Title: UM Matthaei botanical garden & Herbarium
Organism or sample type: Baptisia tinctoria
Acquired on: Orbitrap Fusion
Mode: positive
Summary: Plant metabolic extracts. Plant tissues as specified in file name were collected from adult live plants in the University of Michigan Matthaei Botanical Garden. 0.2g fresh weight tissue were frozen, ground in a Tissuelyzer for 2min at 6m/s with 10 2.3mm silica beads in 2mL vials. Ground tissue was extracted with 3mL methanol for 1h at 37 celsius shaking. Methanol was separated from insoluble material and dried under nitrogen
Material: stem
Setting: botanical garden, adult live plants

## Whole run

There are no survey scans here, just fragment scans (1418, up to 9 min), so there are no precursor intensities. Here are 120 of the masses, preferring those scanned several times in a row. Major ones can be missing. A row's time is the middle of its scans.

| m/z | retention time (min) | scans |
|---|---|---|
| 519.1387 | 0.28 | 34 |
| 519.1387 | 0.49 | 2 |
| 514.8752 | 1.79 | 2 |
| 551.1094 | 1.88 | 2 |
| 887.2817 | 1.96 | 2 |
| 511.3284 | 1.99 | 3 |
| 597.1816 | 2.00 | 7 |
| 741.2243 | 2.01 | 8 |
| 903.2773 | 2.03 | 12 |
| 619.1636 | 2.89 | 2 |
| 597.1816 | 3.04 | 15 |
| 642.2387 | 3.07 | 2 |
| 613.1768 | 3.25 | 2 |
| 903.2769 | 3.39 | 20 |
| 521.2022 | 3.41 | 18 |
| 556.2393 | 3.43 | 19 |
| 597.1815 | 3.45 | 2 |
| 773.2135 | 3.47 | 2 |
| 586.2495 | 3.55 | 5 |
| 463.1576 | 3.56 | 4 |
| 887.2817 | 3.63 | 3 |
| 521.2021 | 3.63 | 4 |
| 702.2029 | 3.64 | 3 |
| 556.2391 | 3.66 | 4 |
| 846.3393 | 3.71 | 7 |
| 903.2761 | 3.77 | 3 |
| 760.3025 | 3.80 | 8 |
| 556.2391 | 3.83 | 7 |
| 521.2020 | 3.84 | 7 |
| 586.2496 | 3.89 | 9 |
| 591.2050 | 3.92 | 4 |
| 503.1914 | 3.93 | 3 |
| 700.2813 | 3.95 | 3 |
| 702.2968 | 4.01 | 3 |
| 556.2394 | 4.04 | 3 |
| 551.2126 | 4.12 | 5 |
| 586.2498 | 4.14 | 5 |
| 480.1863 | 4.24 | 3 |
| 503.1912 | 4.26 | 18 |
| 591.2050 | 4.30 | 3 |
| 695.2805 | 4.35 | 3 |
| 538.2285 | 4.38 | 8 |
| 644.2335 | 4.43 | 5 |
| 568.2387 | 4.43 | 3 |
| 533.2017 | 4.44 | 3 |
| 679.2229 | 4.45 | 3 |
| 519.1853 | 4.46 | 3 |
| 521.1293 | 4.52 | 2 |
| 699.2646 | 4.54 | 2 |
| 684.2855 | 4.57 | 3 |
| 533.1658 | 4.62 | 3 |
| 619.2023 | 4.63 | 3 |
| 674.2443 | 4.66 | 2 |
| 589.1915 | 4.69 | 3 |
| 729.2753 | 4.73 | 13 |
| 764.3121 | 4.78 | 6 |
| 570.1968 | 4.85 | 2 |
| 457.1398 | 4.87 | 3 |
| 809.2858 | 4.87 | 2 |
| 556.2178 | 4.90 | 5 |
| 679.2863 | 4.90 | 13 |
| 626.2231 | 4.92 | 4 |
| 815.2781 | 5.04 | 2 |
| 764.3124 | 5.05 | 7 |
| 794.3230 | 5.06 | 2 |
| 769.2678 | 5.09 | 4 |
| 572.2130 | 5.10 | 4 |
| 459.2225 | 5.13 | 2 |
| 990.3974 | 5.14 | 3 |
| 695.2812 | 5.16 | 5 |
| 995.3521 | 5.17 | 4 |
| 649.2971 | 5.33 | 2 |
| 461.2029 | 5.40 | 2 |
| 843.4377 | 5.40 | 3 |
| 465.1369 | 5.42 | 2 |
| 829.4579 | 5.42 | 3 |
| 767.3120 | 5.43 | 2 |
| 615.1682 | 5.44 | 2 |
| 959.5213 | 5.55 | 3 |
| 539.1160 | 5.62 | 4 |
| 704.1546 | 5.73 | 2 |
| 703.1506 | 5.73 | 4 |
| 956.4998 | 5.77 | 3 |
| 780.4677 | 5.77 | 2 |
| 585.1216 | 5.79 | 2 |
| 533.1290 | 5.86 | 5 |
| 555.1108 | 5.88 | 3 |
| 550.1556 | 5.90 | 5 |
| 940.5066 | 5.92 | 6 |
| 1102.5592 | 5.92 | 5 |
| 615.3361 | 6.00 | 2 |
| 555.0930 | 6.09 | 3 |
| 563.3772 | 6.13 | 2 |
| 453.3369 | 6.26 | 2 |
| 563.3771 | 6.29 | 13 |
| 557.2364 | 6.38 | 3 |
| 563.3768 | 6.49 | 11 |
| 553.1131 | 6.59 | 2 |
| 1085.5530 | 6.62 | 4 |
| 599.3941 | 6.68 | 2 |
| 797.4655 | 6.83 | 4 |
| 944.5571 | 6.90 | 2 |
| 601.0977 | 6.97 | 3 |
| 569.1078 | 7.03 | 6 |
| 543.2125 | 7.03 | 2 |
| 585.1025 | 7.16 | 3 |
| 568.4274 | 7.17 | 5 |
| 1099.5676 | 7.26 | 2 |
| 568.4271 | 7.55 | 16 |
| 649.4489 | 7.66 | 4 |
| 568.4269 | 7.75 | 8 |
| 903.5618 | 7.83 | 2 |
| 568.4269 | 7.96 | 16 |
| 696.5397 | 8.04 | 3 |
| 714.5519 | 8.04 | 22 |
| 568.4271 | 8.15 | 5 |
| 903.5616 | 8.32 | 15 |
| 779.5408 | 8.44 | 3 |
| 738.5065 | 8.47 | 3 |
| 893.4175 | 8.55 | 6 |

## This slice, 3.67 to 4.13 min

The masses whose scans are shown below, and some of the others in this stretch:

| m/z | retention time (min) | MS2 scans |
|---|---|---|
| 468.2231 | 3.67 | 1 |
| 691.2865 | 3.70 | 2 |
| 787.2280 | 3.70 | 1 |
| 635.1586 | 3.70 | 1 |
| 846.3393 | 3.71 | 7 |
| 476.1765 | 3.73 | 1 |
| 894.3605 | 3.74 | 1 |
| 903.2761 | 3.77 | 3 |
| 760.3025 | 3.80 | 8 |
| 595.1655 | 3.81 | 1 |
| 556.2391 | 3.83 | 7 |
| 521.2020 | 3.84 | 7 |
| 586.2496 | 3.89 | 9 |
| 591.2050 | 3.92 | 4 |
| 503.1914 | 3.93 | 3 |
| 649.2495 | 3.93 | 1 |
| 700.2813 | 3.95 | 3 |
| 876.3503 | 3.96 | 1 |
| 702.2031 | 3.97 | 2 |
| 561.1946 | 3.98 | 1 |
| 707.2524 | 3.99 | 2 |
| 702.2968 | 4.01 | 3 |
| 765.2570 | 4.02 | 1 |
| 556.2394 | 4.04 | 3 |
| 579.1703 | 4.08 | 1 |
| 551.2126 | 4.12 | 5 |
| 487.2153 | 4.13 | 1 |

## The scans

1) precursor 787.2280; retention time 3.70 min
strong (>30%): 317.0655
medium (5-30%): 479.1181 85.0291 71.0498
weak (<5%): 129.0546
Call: C34H43O21+; most likely C34H42O21 as [M+H]+. No structure assigned. (p = 0.99). Likely class: Flavonoids.
Structure candidates for C34H42O21 [M+H]+, most likely first: COc1cc(-c2oc3cc(OC4OC(CO)C(O)C(O)C4O)cc(O)c3c(=O)c2OC2OC(COC3OC(C)C(O)C(O)C3O)C(O)C(O)C2O)ccc1O (0.12) | COc1cc(-c2oc3cc(OC4OC(CO)C(O)C(O)C4O)cc(O)c3c(=O)c2OC2OC(CO)C(O)C(O)C2OC2OC(C)C(O)C(O)C2O)ccc1O (0.06) | COc1cc(-c2oc3cc(OC4OC(COC5OC(C)C(O)C(O)C5O)C(O)C(O)C4O)cc(O)c3c(=O)c2OC2OC(CO)C(O)C(O)C2O)ccc1O (0.05) | COc1ccc(-c2oc3cc(OC4OC(CO)C(O)C(O)C4O)cc(O)c3c(=O)c2OC2OC(COC3OC(C)C(O)C(O)C3O)C(O)C(O)C2O)cc1O (0.05) | other (0.72)
Annotated peaks: 479.1181 C22H23O12+ | 317.0655 C16H13O7+ | 85.0291 C4H5O2+ | 71.0498 C4H7O+

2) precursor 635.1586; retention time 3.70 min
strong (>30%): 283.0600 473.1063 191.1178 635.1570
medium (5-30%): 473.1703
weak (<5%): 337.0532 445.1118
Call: C27H32NaO16+; most likely C27H32O16 as [M+Na]+. No structure assigned. (p = 0.98).
Annotated peaks: 635.1570 C27H32NaO16+ (precursor) | 473.1063 C21H22NaO11+ | 283.0600 C16H11O5+

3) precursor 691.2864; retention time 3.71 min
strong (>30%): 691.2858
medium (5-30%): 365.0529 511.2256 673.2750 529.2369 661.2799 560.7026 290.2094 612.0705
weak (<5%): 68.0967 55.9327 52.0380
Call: Formula candidates: C37H43N2O11+, score 0.59. Top candidate: [M+H]+ of C37H42N2O11. Assuming C37H43N2O11+: fragment formulas: 673.2750 C37H41N2O10+, 529.2369 C36H33O4+, 511.2256 C36H31O3+. Neutral losses: H2O to 673.2750.

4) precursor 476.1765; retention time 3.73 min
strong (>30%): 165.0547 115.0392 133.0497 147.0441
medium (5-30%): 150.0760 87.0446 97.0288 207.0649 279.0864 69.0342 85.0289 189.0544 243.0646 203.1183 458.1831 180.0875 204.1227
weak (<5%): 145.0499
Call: The ion is C20H30NO12+. (p = 1.00).
Annotated peaks: 279.0864 C14H15O6+ | 243.0646 C14H11O4+ | 207.0649 C11H11O4+ | 204.1227 C9H18NO4+ | 189.0544 C11H9O3+ | 180.0875 C6H14NO5+ | 165.0547 C9H9O3+ | 150.0760 C5H12NO4+ | 147.0441 C9H7O2+ | 145.0499 C6H9O4+ | 133.0497 C5H9O4+ | 115.0392 C5H7O3+ | 97.0288 C5H5O2+ | 87.0446 C4H7O2+ | 85.0289 C4H5O2+ | 69.0342 C4H5O+

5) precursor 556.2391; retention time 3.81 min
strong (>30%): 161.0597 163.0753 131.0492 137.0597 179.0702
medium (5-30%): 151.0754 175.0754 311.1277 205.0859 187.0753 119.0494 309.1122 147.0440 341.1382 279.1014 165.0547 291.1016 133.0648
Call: [M+NH4]+ of C26H34O12; a weak lead is COc1cc(C(OC2OC(CO)C(O)C(O)C2O)C(CO)Oc2ccc(C=CCO)cc2OC)ccc1O or something close to it. (p = 0.53).
Annotated peaks: 291.1016 C19H15O3+ | 279.1014 C18H15O3+ | 205.0859 C12H13O3+ | 187.0753 C12H11O2+ | 179.0702 C10H11O3+ | 175.0754 C11H11O2+ | 165.0547 C9H9O3+ | 163.0753 C10H11O2+ | 161.0597 C10H9O2+ | 151.0754 C9H11O2+ | 147.0440 C9H7O2+ | 137.0597 C8H9O2+ | 133.0648 C9H9O+ | 131.0492 C9H7O+ | 119.0494 C8H7O+

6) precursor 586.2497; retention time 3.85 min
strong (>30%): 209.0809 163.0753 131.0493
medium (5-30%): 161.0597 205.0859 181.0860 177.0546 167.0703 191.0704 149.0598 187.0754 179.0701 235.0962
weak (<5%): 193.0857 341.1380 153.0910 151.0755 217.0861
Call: [M+NH4]+ of C27H36O13; a weak lead is COc1cc(C=CCO)ccc1OC(CO)C(OC1OC(CO)C(O)C(O)C1O)c1cc(OC)c(O)c(OC)c1 or something close to it. (p = 0.52).
Structure candidates for C27H36O13 [M+NH4]+, most likely first: COc1cc(C=CCO)ccc1OC(CO)C(OC1OC(CO)C(O)C(O)C1O)c1cc(OC)c(O)c(OC)c1 (0.15) | COc1cc(C=CCO)ccc1OC(CO)C(O)c1cc(OC)c(OC2OC(CO)C(O)C(O)C2O)c(OC)c1 (0.07) | Guaiacylglycerol beta-sinapyl ether 7-O-glucoside, COc1cc(C(OC2OC(CO)C(O)C(O)C2O)C(CO)Oc2c(OC)cc(C=CCO)cc2OC)ccc1O (0.04) | Citrusin B, COc1cc(C(O)C(CO)Oc2c(OC)cc(C=CCO)cc2OC)ccc1OC1OC(CO)C(O)C(O)C1O (0.03) | other (0.71)
Annotated peaks: 235.0962 C13H15O4+ | 209.0809 C11H13O4+ | 205.0859 C12H13O3+ | 193.0857 C11H13O3+ | 191.0704 C11H11O3+ | 187.0754 C12H11O2+ | 181.0860 C10H13O3+ | 179.0701 C10H11O3+ | 177.0546 C10H9O3+ | 167.0703 C9H11O3+ | 163.0753 C10H11O2+ | 161.0597 C10H9O2+ | 153.0910 C9H13O2+ | 149.0598 C9H9O2+ | 131.0493 C9H7O+

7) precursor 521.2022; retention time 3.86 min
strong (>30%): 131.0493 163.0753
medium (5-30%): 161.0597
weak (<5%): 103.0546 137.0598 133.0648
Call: Comes out with scan 5, and the two masses fit one molecule, C26H34O12, as [M+NH4]+ there and [M+H-H2O]+ here. The ion is then C26H33O11+.
Annotated peaks: 163.0753 C10H11O2+ | 161.0597 C10H9O2+ | 131.0493 C9H7O+ | 103.0546 C8H7+

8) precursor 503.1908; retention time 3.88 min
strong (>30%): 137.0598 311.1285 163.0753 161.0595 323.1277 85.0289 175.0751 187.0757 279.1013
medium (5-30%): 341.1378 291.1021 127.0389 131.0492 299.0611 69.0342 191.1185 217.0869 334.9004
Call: The ion is C26H31O10+. (p = 1.00).
Annotated peaks: 341.1378 C20H21O5+ | 323.1277 C20H19O4+ | 311.1285 C19H19O4+ | 291.1021 C19H15O3+ | 279.1013 C18H15O3+ | 217.0869 C13H13O3+ | 187.0757 C12H11O2+ | 175.0751 C11H11O2+ | 163.0753 C10H11O2+ | 161.0595 C10H9O2+ | 137.0598 C8H9O2+ | 131.0492 C9H7O+ | 127.0389 C6H7O3+ | 85.0289 C4H5O2+ | 69.0342 C4H5O+

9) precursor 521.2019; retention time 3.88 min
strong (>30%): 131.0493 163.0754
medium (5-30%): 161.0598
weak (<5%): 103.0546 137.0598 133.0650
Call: Comes out with scan 5, and together they fit one molecule, C26H34O12, as [M+NH4]+ there and [M+H-H2O]+ here. That would make the ion C26H33O11+.
Annotated peaks: 163.0754 C10H11O2+ | 161.0598 C10H9O2+ | 131.0493 C9H7O+ | 103.0546 C8H7+

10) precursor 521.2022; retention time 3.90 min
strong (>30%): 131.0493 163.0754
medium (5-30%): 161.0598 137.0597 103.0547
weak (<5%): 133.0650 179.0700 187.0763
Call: Appears at about the same time as scan 5, and the two masses fit one molecule, C26H34O12, as [M+NH4]+ there and [M+H-H2O]+ here. That would make the ion C26H33O11+.
Annotated peaks: 163.0754 C10H11O2+ | 161.0598 C10H9O2+ | 137.0597 C8H9O2+ | 131.0493 C9H7O+ | 103.0547 C8H7+

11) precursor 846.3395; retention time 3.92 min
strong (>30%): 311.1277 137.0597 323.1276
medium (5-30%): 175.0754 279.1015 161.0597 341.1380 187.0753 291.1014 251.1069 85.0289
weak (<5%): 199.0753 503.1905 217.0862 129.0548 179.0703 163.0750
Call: C38H56NO20+; most likely C38H52O20 as [M+NH4]+. No structure assigned. (p = 0.97).
Annotated peaks: 341.1380 C20H21O5+ | 323.1276 C20H19O4+ | 311.1277 C19H19O4+ | 291.1014 C19H15O3+ | 279.1015 C18H15O3+ | 251.1069 C17H15O2+ | 187.0753 C12H11O2+ | 175.0754 C11H11O2+ | 161.0597 C10H9O2+ | 137.0597 C8H9O2+ | 85.0289 C4H5O2+

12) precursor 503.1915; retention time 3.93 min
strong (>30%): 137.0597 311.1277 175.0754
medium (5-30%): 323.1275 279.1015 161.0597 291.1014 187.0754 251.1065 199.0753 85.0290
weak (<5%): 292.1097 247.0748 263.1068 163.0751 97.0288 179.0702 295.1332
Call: The ion is C26H31O10+. (p = 1.00).
Annotated peaks: 323.1275 C20H19O4+ | 311.1277 C19H19O4+ | 291.1014 C19H15O3+ | 279.1015 C18H15O3+ | 251.1065 C17H15O2+ | 199.0753 C13H11O2+ | 187.0754 C12H11O2+ | 175.0754 C11H11O2+ | 161.0597 C10H9O2+ | 137.0597 C8H9O2+ | 85.0290 C4H5O2+

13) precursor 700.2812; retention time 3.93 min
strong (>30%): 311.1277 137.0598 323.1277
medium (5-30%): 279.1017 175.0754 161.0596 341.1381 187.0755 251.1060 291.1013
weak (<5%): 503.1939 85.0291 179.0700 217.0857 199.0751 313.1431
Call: [M+NH4]+ of C32H42O16; a weak lead is COc1cc(C2Oc3c(OC)cc(C=CCOC4OC(CO)C(O)C(O)C4O)cc3C2CO)ccc1OC1OC(CO)C(O)C(O)C1O or something close to it. (p = 0.53). Likely class: 2-arylbenzofuran flavonoids.
Annotated peaks: 341.1381 C20H21O5+ | 323.1277 C20H19O4+ | 311.1277 C19H19O4+ | 291.1013 C19H15O3+ | 279.1017 C18H15O3+ | 251.1060 C17H15O2+ | 187.0755 C12H11O2+ | 175.0754 C11H11O2+ | 161.0596 C10H9O2+ | 137.0598 C8H9O2+

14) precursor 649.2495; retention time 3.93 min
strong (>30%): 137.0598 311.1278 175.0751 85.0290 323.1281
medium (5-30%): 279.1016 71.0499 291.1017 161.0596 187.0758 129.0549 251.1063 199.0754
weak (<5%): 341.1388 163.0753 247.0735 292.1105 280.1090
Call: The ion is C32H41O14+. (p = 1.00).
Annotated peaks: 341.1388 C20H21O5+ | 323.1281 C20H19O4+ | 311.1278 C19H19O4+ | 291.1017 C19H15O3+ | 279.1016 C18H15O3+ | 251.1063 C17H15O2+ | 199.0754 C13H11O2+ | 187.0758 C12H11O2+ | 175.0751 C11H11O2+ | 161.0596 C10H9O2+ | 137.0598 C8H9O2+ | 129.0549 C6H9O3+ | 85.0290 C4H5O2+ | 71.0499 C4H7O+

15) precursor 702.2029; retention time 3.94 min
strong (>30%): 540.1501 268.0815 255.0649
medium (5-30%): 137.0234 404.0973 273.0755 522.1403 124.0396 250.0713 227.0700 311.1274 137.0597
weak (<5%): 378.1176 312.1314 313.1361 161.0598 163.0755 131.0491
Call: Tentative composition C33H36NO16+. (p = 0.51).
Annotated peaks: 540.1501 C27H26NO11+ | 522.1403 C27H24NO10+ | 404.0973 C19H18NO9+ | 378.1176 C18H20NO8+ | 311.1274 C19H19O4+ | 273.0755 C15H13O5+ | 268.0815 C12H14NO6+ | 255.0649 C15H11O4+ | 250.0713 C12H12NO5+ | 227.0700 C14H11O3+ | 137.0597 C8H9O2+ | 137.0234 C7H5O3+

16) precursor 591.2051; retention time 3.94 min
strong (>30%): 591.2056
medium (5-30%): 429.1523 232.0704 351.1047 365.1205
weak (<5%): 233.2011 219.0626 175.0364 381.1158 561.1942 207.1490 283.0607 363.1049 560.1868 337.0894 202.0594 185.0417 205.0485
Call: Comes out with scan 6, and the two masses fit one molecule, C27H36O13, as [M+NH4]+ there and [M+Na]+ here. Without that clue: [M+Na]+ of C27H36O13; a weak lead is Citrusin B, COc1cc(C(O)C(CO)Oc2c(OC)cc(C=CCO)cc2OC)ccc1OC1OC(CO)C(O)C(O)C1O or something close to it. (p = 0.60). Likely class: Lignan glycosides.
Annotated peaks: 591.2056 C27H36NaO13+ (precursor) | 561.1942 C26H34NaO12+ loss of CH2O | 429.1523 C21H26NaO8+ | 381.1158 C16H22NaO9+ | 365.1205 C16H22NaO8+ | 363.1049 C16H20NaO8+ | 351.1047 C15H20NaO8+ | 283.0607 C16H11O5+ | 232.0704 C11H13NaO4+• | 219.0626 C10H12NaO4+ | 175.0364 C8H8NaO3+

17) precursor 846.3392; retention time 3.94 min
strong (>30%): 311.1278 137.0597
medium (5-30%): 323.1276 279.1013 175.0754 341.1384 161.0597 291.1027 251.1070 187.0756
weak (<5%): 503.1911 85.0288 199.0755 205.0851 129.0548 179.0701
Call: C38H56NO20+; most likely C38H52O20 as [M+NH4]+. No structure assigned. (p = 0.97).
Annotated peaks: 503.1911 C26H31O10+ | 341.1384 C20H21O5+ | 323.1276 C20H19O4+ | 311.1278 C19H19O4+ | 291.1027 C19H15O3+ | 279.1013 C18H15O3+ | 251.1070 C17H15O2+ | 187.0756 C12H11O2+ | 175.0754 C11H11O2+ | 161.0597 C10H9O2+ | 137.0597 C8H9O2+ | 85.0288 C4H5O2+

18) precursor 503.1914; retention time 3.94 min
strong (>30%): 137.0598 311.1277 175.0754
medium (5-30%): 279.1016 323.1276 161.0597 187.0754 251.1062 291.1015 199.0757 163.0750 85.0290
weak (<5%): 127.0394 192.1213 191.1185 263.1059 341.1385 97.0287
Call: The ion is C26H31O10+. (p = 1.00).
Annotated peaks: 323.1276 C20H19O4+ | 311.1277 C19H19O4+ | 291.1015 C19H15O3+ | 279.1016 C18H15O3+ | 251.1062 C17H15O2+ | 199.0757 C13H11O2+ | 187.0754 C12H11O2+ | 175.0754 C11H11O2+ | 163.0750 C10H11O2+ | 161.0597 C10H9O2+ | 137.0598 C8H9O2+ | 85.0290 C4H5O2+

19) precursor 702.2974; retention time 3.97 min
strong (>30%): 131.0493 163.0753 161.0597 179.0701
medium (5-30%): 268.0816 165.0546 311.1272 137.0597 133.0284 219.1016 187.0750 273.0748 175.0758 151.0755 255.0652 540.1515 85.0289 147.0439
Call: The ion is C32H48NO16+. (p = 1.00).
Annotated peaks: 311.1272 C19H19O4+ | 268.0816 C12H14NO6+ | 255.0652 C15H11O4+ | 219.1016 C13H15O3+ | 187.0750 C12H11O2+ | 179.0701 C10H11O3+ | 175.0758 C11H11O2+ | 165.0546 C9H9O3+ | 163.0753 C10H11O2+ | 161.0597 C10H9O2+ | 151.0755 C9H11O2+ | 147.0439 C9H7O2+ | 137.0597 C8H9O2+ | 133.0284 C8H5O2+ | 131.0493 C9H7O+ | 85.0289 C4H5O2+

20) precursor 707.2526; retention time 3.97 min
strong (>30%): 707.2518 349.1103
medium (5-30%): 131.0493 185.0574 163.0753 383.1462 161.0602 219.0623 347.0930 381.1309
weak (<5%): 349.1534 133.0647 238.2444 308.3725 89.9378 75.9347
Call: C32H44NaO16+; most likely C32H44O16 as [M+Na]+. No structure assigned. (p = 0.99).
Annotated peaks: 707.2518 C32H44NaO16+ (precursor) | 383.1462 C20H24NaO6+ | 381.1309 C20H22NaO6+ | 349.1103 C12H22NaO10+ | 219.0623 C10H12NaO4+ | 185.0574 C10H10NaO2+ | 163.0753 C10H11O2+ | 161.0602 C10H9O2+ | 133.0647 C9H9O+ | 131.0493 C9H7O+

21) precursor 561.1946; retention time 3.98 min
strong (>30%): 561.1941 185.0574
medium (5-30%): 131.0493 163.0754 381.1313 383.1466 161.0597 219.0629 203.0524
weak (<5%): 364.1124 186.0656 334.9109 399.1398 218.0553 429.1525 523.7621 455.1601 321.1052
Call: [M+Na]+ of C26H34O12; a weak lead is COc1cc(C(O)C(CO)Oc2ccc(C=CCOC3OC(CO)C(O)C(O)C3O)cc2OC)ccc1O or something close to it. (p = 0.51).
Structure candidates for C26H34O12 [M+Na]+, most likely first: COc1cc(C(O)C(CO)Oc2ccc(C=CCOC3OC(CO)C(O)C(O)C3O)cc2OC)ccc1O (0.14) | COc1cc(C(OC2OC(CO)C(O)C(O)C2O)C(CO)Oc2ccc(C=CCO)cc2OC)ccc1O (0.05) | other (0.81)
Annotated peaks: 561.1941 C26H34NaO12+ (precursor) | 383.1466 C20H24NaO6+ | 381.1313 C20H22NaO6+ | 219.0629 C10H12NaO4+ | 203.0524 C6H12NaO6+ | 185.0574 C10H10NaO2+ | 163.0754 C10H11O2+ | 161.0597 C10H9O2+ | 131.0493 C9H7O+

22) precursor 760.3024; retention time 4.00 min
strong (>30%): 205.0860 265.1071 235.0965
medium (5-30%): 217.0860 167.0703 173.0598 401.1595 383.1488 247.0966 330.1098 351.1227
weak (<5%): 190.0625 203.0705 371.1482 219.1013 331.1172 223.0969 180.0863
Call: C34H46O18, seen as [M+NH4]+. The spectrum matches Eleutheroside E, COc1cc(C2OCC3C(c4cc(OC)c(OC5OC(CO)C(O)C(O)C5O)c(OC)c4)OCC23)cc(OC)c1OC1OC(CO)C(O)C(O)C1O (MSI level 2). A positional isomer or stereoisomer could give the same spectrum.
Annotated peaks: 401.1595 C22H25O7+ | 383.1488 C22H23O6+ | 371.1482 C21H23O6+ | 351.1227 C21H19O5+ | 331.1172 C18H19O6+ | 265.1071 C14H17O5+ | 247.0966 C14H15O4+ | 235.0965 C13H15O4+ | 219.1013 C13H15O3+ | 217.0860 C13H13O3+ | 205.0860 C12H13O3+ | 203.0705 C12H11O3+ | 173.0598 C11H9O2+ | 167.0703 C9H11O3+

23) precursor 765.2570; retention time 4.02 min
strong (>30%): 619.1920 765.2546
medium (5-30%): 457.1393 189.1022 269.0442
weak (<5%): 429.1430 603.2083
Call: The ion is C34H46NaO18+. A better scan would help confirm this.

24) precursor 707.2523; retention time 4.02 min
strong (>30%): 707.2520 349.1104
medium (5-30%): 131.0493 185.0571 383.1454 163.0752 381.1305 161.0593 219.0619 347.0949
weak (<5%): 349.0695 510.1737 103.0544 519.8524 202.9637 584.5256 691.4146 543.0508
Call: C32H44NaO16+; most likely C32H44O16 as [M+Na]+. No structure assigned. (p = 0.98).
Annotated peaks: 707.2520 C32H44NaO16+ (precursor) | 383.1454 C20H24NaO6+ | 381.1305 C20H22NaO6+ | 349.1104 C12H22NaO10+ | 349.0695 C18H14NaO6+ | 347.0949 C12H20NaO10+ | 219.0619 C10H12NaO4+ | 185.0571 C10H10NaO2+ | 163.0752 C10H11O2+ | 161.0593 C10H9O2+ | 131.0493 C9H7O+ | 103.0544 C8H7+

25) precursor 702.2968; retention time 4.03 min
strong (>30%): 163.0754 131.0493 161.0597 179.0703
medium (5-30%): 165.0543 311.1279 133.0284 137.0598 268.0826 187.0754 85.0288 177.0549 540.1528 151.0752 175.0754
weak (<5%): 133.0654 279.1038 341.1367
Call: Appears at about the same time as scan 20, and together they fit one molecule, C32H44O16, as [M+Na]+ there and [M+NH4]+ here. The ion is then C32H48NO16+.
Annotated peaks: 311.1279 C19H19O4+ | 268.0826 C12H14NO6+ | 187.0754 C12H11O2+ | 179.0703 C10H11O3+ | 177.0549 C10H9O3+ | 175.0754 C11H11O2+ | 165.0543 C9H9O3+ | 163.0754 C10H11O2+ | 161.0597 C10H9O2+ | 151.0752 C9H11O2+ | 137.0598 C8H9O2+ | 133.0654 C9H9O+ | 133.0284 C8H5O2+ | 131.0493 C9H7O+ | 85.0288 C4H5O2+

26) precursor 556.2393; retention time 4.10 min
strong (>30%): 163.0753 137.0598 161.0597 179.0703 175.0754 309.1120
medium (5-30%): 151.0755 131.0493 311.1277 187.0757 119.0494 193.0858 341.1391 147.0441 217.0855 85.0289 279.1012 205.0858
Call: Comes out with scan 21, and the two masses fit one molecule, C26H34O12, as [M+Na]+ there and [M+NH4]+ here. Without that clue: [M+NH4]+ of C26H34O12; a weak lead is COc1cc(C(OC2OC(CO)C(O)C(O)C2O)C(CO)Oc2ccc(C=CCO)cc2OC)ccc1O or something close to it. (p = 0.53).
Annotated peaks: 279.1012 C18H15O3+ | 217.0855 C13H13O3+ | 205.0858 C12H13O3+ | 193.0858 C11H13O3+ | 187.0757 C12H11O2+ | 179.0703 C10H11O3+ | 175.0754 C11H11O2+ | 163.0753 C10H11O2+ | 161.0597 C10H9O2+ | 151.0755 C9H11O2+ | 147.0441 C9H7O2+ | 137.0598 C8H9O2+ | 131.0493 C9H7O+ | 119.0494 C8H7O+ | 85.0289 C4H5O2+

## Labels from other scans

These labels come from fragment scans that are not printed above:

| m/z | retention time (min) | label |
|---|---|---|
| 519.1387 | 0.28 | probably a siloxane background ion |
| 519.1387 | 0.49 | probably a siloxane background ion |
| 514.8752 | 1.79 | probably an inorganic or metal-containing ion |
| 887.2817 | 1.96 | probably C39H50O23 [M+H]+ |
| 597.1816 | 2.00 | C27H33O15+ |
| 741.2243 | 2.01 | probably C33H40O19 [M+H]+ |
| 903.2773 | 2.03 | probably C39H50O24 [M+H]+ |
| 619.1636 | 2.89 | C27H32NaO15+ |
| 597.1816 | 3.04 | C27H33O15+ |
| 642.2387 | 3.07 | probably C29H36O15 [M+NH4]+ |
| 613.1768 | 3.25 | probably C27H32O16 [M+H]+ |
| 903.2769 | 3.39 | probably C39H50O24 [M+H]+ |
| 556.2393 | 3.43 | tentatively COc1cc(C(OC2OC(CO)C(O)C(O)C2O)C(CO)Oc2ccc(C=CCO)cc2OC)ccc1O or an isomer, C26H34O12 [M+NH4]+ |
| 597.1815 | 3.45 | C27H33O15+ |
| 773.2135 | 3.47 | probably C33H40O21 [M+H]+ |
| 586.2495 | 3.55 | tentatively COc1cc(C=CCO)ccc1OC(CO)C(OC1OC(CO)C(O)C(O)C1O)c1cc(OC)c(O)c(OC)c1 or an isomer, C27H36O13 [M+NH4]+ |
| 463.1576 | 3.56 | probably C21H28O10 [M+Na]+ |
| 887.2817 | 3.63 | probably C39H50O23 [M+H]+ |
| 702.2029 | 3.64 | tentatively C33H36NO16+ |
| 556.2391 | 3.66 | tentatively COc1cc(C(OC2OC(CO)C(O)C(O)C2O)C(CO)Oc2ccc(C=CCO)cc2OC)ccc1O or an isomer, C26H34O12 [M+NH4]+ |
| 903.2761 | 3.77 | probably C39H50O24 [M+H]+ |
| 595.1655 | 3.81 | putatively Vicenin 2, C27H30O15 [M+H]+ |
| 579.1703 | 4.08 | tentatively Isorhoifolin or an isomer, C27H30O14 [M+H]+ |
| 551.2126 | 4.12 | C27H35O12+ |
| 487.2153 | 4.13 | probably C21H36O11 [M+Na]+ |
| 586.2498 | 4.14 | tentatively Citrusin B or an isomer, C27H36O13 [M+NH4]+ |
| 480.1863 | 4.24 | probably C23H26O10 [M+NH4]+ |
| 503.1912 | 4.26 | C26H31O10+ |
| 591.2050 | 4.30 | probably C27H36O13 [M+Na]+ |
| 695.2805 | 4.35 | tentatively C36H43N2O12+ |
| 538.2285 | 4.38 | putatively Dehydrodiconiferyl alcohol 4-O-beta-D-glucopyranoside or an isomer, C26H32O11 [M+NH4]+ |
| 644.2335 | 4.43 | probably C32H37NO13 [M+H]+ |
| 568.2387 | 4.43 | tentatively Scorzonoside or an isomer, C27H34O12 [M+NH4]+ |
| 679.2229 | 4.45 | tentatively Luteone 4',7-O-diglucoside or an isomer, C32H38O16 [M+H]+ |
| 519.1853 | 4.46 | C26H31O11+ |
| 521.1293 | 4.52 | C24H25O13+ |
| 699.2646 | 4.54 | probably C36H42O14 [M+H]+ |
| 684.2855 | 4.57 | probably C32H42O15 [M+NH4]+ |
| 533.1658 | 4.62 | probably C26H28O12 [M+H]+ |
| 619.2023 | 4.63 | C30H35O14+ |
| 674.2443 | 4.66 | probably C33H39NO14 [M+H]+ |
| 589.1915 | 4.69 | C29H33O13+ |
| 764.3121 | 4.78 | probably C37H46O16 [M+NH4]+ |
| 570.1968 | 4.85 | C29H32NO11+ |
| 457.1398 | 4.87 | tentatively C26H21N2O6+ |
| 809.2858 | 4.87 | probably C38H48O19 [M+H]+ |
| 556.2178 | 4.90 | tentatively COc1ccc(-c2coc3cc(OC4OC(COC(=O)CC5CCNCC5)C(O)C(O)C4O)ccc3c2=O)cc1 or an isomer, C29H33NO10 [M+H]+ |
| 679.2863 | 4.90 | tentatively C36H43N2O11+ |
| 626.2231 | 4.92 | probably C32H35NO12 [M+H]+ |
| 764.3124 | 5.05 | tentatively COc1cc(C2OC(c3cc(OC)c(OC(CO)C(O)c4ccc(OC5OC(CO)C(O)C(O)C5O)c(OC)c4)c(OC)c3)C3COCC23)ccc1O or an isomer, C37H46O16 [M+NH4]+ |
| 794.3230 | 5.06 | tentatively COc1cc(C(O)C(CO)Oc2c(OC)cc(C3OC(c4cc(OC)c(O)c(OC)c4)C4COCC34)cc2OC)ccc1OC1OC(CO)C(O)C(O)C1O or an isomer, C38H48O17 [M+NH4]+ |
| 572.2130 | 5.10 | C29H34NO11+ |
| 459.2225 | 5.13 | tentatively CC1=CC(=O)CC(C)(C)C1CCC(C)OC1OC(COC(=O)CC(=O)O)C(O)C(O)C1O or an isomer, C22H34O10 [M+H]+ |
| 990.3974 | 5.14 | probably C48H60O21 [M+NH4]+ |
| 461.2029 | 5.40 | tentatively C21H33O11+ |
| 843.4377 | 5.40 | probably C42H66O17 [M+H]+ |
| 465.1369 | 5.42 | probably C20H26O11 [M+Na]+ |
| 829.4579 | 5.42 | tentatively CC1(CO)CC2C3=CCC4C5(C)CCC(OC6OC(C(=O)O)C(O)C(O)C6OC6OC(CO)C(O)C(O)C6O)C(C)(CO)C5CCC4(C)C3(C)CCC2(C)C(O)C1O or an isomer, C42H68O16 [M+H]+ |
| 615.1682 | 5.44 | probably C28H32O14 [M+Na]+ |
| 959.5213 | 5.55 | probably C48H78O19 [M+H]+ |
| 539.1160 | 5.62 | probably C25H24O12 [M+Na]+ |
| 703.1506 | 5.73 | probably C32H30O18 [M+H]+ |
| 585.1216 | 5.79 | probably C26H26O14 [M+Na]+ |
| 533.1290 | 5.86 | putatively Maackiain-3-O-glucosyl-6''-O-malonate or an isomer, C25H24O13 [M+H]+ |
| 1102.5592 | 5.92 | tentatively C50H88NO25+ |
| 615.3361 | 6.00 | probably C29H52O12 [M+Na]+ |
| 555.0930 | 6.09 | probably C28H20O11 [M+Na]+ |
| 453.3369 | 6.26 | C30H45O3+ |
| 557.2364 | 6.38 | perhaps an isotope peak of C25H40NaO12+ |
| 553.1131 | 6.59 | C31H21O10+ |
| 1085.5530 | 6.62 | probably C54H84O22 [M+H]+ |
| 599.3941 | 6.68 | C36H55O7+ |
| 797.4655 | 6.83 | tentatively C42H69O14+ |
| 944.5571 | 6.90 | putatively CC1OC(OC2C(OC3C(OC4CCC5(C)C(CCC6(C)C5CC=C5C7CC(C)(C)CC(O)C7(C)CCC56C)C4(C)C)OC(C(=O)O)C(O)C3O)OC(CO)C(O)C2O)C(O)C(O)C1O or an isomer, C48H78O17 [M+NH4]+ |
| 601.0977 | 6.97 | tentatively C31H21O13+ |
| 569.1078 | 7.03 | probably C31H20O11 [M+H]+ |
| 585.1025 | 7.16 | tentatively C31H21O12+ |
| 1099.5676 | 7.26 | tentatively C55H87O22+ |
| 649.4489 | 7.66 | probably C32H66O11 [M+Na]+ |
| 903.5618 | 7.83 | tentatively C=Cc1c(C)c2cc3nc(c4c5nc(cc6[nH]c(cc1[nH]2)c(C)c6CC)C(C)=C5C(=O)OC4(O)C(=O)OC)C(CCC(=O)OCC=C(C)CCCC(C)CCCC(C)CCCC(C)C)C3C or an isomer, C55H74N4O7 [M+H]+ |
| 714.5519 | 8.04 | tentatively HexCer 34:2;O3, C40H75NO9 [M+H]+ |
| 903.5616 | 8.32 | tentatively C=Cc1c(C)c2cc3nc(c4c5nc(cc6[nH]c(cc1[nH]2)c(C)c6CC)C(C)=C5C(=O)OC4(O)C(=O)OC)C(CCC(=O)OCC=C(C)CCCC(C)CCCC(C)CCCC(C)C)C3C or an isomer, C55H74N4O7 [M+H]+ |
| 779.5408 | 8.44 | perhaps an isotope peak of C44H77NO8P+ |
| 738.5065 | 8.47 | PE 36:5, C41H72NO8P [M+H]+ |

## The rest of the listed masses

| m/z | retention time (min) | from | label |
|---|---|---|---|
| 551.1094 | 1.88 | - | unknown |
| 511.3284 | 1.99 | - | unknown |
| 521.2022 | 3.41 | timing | probably [M+H-H2O]+ of the molecule that gives 556.2393 (C26H34O12) |
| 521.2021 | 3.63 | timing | probably [M+H-H2O]+ of the molecule that gives 556.2391 (C26H34O12) |
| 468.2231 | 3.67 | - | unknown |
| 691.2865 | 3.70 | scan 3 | unknown |
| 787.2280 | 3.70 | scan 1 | probably C34H42O21 [M+H]+ |
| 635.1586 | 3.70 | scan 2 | probably C27H32O16 [M+Na]+ |
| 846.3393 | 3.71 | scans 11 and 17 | probably C38H52O20 [M+NH4]+ |
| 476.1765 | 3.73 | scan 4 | C20H30NO12+ |
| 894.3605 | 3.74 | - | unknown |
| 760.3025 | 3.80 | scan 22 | putatively Eleutheroside E or an isomer, C34H46O18 [M+NH4]+ |
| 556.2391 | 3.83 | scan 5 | tentatively COc1cc(C(OC2OC(CO)C(O)C(O)C2O)C(CO)Oc2ccc(C=CCO)cc2OC)ccc1O or an isomer, C26H34O12 [M+NH4]+ |
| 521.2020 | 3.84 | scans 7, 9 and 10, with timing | probably [M+H-H2O]+ of the molecule that gives 556.2391 (C26H34O12) |
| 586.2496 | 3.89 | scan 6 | tentatively COc1cc(C=CCO)ccc1OC(CO)C(OC1OC(CO)C(O)C(O)C1O)c1cc(OC)c(O)c(OC)c1 or an isomer, C27H36O13 [M+NH4]+ |
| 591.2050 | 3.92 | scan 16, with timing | tentatively Citrusin B or an isomer, C27H36O13 [M+Na]+, though it may just be [M+Na]+ of the molecule that gives 586.2496 (C27H36O13) |
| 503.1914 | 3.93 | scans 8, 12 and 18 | C26H31O10+ |
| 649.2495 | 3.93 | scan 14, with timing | probably [M+H-2H2O]+ of the molecule that gives 702.2968 (C32H44O16) |
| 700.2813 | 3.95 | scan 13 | tentatively COc1cc(C2Oc3c(OC)cc(C=CCOC4OC(CO)C(O)C(O)C4O)cc3C2CO)ccc1OC1OC(CO)C(O)C(O)C1O or an isomer, C32H42O16 [M+NH4]+ |
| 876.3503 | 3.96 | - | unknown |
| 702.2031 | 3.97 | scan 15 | tentatively C33H36NO16+ |
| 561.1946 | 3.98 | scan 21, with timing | tentatively COc1cc(C(O)C(CO)Oc2ccc(C=CCOC3OC(CO)C(O)C(O)C3O)cc2OC)ccc1O or an isomer, C26H34O12 [M+Na]+, though it may just be [M+Na]+ of the molecule that gives 556.2394 (C26H34O12) |
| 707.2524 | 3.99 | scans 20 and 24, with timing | probably [M+Na]+ of the molecule that gives 702.2968 (C32H44O16) |
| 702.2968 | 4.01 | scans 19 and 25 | probably C32H44O16 [M+NH4]+ |
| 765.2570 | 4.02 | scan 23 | probably C34H46NaO18+ |
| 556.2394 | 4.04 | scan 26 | tentatively COc1cc(C(OC2OC(CO)C(O)C(O)C2O)C(CO)Oc2ccc(C=CCO)cc2OC)ccc1O or an isomer, C26H34O12 [M+NH4]+ |
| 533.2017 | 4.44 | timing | probably [M+H-H2O]+ of the molecule that gives 568.2387 (tentatively Scorzonoside or an isomer) |
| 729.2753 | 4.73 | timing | probably [M+H-H2O]+ of the molecule that gives 764.3121 (C37H46O16) |
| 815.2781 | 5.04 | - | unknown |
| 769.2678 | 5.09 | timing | probably [M+Na]+ of the molecule that gives 764.3124 (C37H46O16) |
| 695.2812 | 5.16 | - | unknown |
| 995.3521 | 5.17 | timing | probably [M+Na]+ of the molecule that gives 990.3974 (C48H60O21) |
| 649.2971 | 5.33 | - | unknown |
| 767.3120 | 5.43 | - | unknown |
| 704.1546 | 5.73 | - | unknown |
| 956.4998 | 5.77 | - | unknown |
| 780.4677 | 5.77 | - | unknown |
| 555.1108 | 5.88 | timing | probably [M+Na]+ of the molecule that gives 533.1290 (putatively Maackiain-3-O-glucosyl-6''-O-malonate or an isomer) |
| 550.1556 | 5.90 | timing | probably [M+NH4]+ of the molecule that gives 533.1290 (putatively Maackiain-3-O-glucosyl-6''-O-malonate or an isomer) |
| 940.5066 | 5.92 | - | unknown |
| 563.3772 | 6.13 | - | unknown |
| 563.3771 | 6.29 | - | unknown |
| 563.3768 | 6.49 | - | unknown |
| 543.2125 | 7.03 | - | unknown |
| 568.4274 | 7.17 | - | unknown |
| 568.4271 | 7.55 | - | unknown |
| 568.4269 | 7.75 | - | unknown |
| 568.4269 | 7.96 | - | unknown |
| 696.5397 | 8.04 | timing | probably [M+H-H2O]+ of the molecule that gives 714.5519 (tentatively HexCer 34:2;O3) |
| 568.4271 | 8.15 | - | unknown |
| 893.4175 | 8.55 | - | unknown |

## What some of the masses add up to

- At 3.43 min, 2 masses probably come from one molecule, tentatively COc1cc(C(OC2OC(CO)C(O)C(O)C2O)C(CO)Oc2ccc(C=CCO)cc2OC)ccc1O or an isomer (C26H34O12): 556.2393 [M+NH4]+ and 521.2022 [M+H-H2O]+.
- At 3.66 min, 2 masses probably come from one molecule, tentatively COc1cc(C(OC2OC(CO)C(O)C(O)C2O)C(CO)Oc2ccc(C=CCO)cc2OC)ccc1O or an isomer (C26H34O12): 556.2391 [M+NH4]+ and 521.2021 [M+H-H2O]+.
- At 3.83 min, 2 masses probably come from one molecule, tentatively COc1cc(C(OC2OC(CO)C(O)C(O)C2O)C(CO)Oc2ccc(C=CCO)cc2OC)ccc1O or an isomer (C26H34O12): 556.2391 [M+NH4]+ and 521.2020 [M+H-H2O]+.
- At 4.01 min, 3 masses probably come from one molecule, C32H44O16: 702.2968 [M+NH4]+, 707.2524 [M+Na]+ and 649.2495 [M+H-2H2O]+.
- At 4.43 min, 2 masses probably come from one molecule, tentatively Scorzonoside or an isomer (C27H34O12): 568.2387 [M+NH4]+ and 533.2017 [M+H-H2O]+.
- At 4.78 min, 2 masses probably come from one molecule, C37H46O16: 764.3121 [M+NH4]+ and 729.2753 [M+H-H2O]+.
- At 5.05 min, 2 masses probably come from one molecule, tentatively COc1cc(C2OC(c3cc(OC)c(OC(CO)C(O)c4ccc(OC5OC(CO)C(O)C(O)C5O)c(OC)c4)c(OC)c3)C3COCC23)ccc1O or an isomer (C37H46O16): 764.3124 [M+NH4]+ and 769.2678 [M+Na]+.
- At 5.14 min, 2 masses probably come from one molecule, C48H60O21: 990.3974 [M+NH4]+ and 995.3521 [M+Na]+.
- At 5.86 min, 3 masses probably come from one molecule, putatively Maackiain-3-O-glucosyl-6''-O-malonate or an isomer (C25H24O13): 533.1290 [M+H]+, 555.1108 [M+Na]+ and 550.1556 [M+NH4]+.
- At 8.04 min, 2 masses probably come from one molecule, tentatively HexCer 34:2;O3 (C40H75NO9): 714.5519 [M+H]+ and 696.5397 [M+H-H2O]+.